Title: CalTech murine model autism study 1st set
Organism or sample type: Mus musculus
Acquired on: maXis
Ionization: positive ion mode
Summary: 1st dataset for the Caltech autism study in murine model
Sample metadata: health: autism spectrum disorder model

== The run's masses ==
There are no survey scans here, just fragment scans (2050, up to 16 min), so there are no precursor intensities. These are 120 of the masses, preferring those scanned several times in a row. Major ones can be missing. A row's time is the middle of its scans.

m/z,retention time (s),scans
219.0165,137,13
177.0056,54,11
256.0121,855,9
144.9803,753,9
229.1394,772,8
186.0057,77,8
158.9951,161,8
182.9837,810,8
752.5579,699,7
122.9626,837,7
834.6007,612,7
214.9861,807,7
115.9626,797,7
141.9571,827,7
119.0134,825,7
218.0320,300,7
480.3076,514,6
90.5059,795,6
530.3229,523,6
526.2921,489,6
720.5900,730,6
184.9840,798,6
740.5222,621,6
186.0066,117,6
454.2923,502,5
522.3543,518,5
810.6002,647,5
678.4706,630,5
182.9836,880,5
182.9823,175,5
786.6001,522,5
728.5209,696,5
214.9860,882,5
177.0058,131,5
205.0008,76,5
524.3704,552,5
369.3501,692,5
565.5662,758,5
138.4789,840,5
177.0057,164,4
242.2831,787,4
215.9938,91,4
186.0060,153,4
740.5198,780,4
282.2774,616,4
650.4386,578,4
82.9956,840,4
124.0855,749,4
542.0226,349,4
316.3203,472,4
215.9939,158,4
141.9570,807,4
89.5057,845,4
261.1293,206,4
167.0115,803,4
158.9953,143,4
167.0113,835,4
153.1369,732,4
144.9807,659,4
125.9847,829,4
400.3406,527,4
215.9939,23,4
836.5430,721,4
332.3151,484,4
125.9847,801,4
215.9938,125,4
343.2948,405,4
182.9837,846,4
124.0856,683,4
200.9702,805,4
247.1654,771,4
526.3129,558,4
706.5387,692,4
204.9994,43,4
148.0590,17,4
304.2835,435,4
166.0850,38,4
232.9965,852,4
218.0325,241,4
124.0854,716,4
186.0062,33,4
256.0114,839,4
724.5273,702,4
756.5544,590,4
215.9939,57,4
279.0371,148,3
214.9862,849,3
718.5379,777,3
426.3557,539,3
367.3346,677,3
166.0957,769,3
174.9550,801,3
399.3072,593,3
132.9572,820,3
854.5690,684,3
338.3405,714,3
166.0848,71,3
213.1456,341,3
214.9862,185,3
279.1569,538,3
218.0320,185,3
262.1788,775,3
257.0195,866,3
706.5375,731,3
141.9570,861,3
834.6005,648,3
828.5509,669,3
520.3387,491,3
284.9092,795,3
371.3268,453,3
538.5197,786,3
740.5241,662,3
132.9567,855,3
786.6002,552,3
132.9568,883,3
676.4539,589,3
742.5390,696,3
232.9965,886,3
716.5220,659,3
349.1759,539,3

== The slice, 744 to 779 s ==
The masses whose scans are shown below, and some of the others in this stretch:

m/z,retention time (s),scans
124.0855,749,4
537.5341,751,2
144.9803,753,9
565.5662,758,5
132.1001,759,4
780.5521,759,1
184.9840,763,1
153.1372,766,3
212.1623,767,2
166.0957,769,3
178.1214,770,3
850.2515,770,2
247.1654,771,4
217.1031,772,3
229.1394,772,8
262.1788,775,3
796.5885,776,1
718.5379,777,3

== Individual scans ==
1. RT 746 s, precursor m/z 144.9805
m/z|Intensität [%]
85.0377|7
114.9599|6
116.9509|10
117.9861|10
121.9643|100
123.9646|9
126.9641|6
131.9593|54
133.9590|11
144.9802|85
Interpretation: Reads as inorganic or metal-containing ion. This scan alone may not settle the call. (p = 0.61)

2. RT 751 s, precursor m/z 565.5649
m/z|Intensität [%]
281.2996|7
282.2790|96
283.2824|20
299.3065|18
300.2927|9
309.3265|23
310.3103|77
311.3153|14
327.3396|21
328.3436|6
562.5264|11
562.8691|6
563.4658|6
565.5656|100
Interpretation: Tentatively N-[2-(hexadecanoylamino)ethyl]octadecanamide, CCCCCCCCCCCCCCCCCC(=O)NCCNC(=O)CCCCCCCCCCCCCCC or a related isomer (C36H72N2O2, [M+H]+). This scan alone may not settle the call. (p = 0.69).
Peak formulas, by exact mass: 282.2790 = C18H36NO+ | 309.3265 = C20H41N2+ | 310.3103 = C20H40NO+ | 565.5656 = C36H73N2O2+ (precursor)

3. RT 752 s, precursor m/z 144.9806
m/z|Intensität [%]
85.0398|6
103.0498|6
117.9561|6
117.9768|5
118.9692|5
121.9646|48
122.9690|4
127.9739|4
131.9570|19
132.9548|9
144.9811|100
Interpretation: Reads as inorganic or metal-containing ion. (p = 0.80)

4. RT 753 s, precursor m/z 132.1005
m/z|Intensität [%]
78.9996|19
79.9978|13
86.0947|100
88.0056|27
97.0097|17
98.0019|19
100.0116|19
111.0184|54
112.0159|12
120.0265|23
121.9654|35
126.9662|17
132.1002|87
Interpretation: Mass differences fit CH2O2 to 86.0947. Formula: undetermined. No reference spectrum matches.

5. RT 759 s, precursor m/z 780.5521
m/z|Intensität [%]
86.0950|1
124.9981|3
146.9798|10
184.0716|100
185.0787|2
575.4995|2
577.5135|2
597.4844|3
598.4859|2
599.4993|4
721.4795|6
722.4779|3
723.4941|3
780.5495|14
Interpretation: Best ion formula, uncertain: C42H80NNaO8P+. (p = 0.62).
Peak formulas, by exact mass: 146.9798 = C2H5NaO4P+ | 780.5495 = C42H80NNaO8P+ (precursor)

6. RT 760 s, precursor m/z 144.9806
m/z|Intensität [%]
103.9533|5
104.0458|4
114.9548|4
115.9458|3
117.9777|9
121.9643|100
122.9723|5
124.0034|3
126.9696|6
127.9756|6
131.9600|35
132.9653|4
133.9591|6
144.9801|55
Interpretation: Reads as inorganic or metal-containing ion. (p = 0.80)

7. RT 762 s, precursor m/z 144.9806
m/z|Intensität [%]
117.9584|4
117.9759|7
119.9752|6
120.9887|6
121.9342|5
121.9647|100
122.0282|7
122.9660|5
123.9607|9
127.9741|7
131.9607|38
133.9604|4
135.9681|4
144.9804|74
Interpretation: Reads as inorganic or metal-containing ion. (p = 0.80)

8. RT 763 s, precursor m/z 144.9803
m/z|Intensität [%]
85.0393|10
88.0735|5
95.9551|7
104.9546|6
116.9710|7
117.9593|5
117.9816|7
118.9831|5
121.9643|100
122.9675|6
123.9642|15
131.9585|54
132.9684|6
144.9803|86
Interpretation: Reads as inorganic or metal-containing ion. (p = 0.80)

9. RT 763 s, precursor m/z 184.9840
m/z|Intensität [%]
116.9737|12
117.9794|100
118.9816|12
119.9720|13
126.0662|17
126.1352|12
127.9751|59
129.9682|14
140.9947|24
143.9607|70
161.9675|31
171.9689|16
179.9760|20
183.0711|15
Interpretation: Reads as inorganic or metal-containing ion. (p = 0.80)

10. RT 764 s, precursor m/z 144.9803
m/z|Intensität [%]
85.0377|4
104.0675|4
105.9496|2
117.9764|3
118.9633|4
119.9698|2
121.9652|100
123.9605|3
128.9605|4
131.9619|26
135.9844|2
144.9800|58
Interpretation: Reads as inorganic or metal-containing ion. (p = 0.80)

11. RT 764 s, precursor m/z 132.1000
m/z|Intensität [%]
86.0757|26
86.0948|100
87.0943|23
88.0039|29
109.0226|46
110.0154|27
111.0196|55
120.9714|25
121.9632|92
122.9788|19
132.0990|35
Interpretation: Mass differences fit CH2O2 to 86.0948. Formula: undetermined. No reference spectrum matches.

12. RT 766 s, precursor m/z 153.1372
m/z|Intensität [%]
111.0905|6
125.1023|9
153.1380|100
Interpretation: Best ion formula, uncertain: C9H17N2+. This scan alone may not settle the call.

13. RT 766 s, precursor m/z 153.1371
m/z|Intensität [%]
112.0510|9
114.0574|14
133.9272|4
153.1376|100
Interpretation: Best ion formula, uncertain: C9H17N2+. This scan alone may not settle the call.

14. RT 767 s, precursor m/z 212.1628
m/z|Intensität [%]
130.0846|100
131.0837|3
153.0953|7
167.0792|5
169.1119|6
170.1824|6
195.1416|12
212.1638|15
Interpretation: Best ion formula, uncertain: C12H22NO2+. This scan alone may not settle the call. (p = 0.67).
Peak formulas, by exact mass: 130.0846 = C6H12NO2+ (loss of C6H10) | 212.1638 = C12H22NO2+ (precursor)
Possible structures for C12H21NO2 [M+H]+ (probability): cyclohexyl piperidine-2-carboxylate, O=C(OC1CCCCC1)C1CCCCN1 (0.12) | 1-cyclohexylpiperidine-2-carboxylic acid, O=C(O)C1CCCCN1C1CCCCC1 (0.05) | none of these (0.83)

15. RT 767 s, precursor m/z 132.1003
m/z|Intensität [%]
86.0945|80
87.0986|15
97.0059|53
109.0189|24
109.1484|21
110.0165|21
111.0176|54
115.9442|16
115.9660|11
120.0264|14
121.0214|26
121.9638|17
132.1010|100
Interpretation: Mass differences fit CH2O2 to 86.0945. Formula: undetermined. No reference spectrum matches.

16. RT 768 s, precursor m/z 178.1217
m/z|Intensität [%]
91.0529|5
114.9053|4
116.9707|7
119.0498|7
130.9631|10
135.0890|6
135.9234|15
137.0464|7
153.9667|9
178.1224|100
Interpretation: Composition C11H16NO+; not identified further. This scan alone may not settle the call.

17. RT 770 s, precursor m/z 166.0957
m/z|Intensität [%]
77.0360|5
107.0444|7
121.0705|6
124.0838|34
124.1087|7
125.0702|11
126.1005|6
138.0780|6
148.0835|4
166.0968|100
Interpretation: Mass differences fit H2O to 148.0835, C2H2O to 124.0838. Formula: undetermined. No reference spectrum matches.

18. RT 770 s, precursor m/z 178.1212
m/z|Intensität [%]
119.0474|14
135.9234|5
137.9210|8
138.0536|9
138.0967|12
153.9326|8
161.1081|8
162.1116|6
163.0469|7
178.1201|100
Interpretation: Best ion formula, uncertain: C11H16NO+. This scan alone may not settle the call.

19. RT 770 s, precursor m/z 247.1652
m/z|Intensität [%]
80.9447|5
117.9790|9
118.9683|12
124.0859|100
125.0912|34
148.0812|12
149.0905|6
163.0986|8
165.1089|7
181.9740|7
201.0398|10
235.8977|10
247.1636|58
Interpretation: Composition C12H19N6+; not identified further. This scan alone may not settle the call. (p = 0.96).
Peak formulas, by exact mass: 124.0859 = C6H10N3+ | 247.1636 = C12H19N6+ (precursor)

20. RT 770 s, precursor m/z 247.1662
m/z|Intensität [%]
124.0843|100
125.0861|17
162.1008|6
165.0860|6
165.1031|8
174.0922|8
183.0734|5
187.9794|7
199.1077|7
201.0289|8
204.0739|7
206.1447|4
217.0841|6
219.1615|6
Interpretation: Composition C12H19N6+; not identified further. This scan alone may not settle the call. Some main peaks are unassigned, so the spectrum may be mixed.

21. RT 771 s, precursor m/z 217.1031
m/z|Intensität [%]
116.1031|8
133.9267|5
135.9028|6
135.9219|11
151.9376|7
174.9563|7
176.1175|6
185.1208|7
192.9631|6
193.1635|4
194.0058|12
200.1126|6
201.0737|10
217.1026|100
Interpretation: Reads as inorganic or metal-containing ion. This scan alone may not settle the call. (p = 0.64)

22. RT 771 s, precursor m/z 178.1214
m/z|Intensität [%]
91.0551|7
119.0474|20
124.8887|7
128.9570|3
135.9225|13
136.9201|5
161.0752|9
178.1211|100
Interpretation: Best ion formula, uncertain: C11H16NO+.

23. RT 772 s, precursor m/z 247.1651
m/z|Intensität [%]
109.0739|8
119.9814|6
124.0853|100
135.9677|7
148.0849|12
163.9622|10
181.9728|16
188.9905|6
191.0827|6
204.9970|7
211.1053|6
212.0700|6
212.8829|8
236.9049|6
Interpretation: Best ion formula, uncertain: C11H23N2O4+.

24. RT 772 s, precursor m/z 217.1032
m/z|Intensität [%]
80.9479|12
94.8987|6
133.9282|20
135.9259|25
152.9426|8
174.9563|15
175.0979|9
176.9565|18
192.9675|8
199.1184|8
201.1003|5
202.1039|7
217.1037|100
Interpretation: Reads as inorganic or metal-containing ion. This scan alone may not settle the call. (p = 0.72)

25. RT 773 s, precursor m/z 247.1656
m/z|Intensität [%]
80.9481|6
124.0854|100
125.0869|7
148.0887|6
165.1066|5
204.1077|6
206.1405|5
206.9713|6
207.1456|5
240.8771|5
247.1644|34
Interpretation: Best ion formula, uncertain: C12H19N6+. This scan alone may not settle the call. (p = 0.89).
Peak formulas, by exact mass: 124.0854 = C6H10N3+ | 247.1644 = C12H19N6+ (precursor)

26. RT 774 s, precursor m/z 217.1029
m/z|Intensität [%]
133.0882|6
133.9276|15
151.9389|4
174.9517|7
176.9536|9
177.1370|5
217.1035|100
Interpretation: Reads as inorganic or metal-containing ion. This scan alone may not settle the call. (p = 0.64)

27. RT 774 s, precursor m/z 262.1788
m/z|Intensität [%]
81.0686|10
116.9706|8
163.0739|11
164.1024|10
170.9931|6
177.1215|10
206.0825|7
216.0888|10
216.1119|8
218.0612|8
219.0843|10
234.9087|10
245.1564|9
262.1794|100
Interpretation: Best ion formula, uncertain: C16H24NO2+. This scan alone may not settle the call.

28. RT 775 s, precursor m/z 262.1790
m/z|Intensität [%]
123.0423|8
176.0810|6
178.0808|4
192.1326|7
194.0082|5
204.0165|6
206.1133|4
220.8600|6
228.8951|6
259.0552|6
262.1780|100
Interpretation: Best ion formula, uncertain: C16H24NO2+. This scan alone may not settle the call.

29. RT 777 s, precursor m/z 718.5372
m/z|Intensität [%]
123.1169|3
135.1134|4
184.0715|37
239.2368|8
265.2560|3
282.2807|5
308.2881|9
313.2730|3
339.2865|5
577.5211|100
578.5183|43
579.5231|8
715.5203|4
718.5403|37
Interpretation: Composition C39H77NO8P+; not identified further.

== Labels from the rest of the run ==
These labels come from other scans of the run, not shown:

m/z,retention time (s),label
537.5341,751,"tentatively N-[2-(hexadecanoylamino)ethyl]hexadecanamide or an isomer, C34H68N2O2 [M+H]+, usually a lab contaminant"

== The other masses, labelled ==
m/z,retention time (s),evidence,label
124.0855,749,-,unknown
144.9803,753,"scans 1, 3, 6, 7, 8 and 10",probably an inorganic or metal-containing ion
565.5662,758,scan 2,"tentatively N-[2-(hexadecanoylamino)ethyl]octadecanamide or an isomer, C36H72N2O2 [M+H]+, usually a lab contaminant"
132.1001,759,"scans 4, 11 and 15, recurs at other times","unknown (perhaps background, or a peak's tail)"
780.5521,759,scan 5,tentatively C42H80NNaO8P+
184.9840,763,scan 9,probably an inorganic or metal-containing ion
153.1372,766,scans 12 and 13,tentatively C9H17N2+
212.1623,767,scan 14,tentatively C12H22NO2+
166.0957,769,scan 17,unknown
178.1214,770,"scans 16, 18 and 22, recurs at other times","probably C11H16NO+ (perhaps background, or a peak's tail)"
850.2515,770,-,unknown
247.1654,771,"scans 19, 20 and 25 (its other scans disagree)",probably C12H19N6+
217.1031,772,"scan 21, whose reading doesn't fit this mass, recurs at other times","unknown (perhaps background, or a peak's tail)"
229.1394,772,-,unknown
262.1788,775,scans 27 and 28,tentatively C16H24NO2+
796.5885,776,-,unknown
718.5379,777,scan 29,probably C39H77NO8P+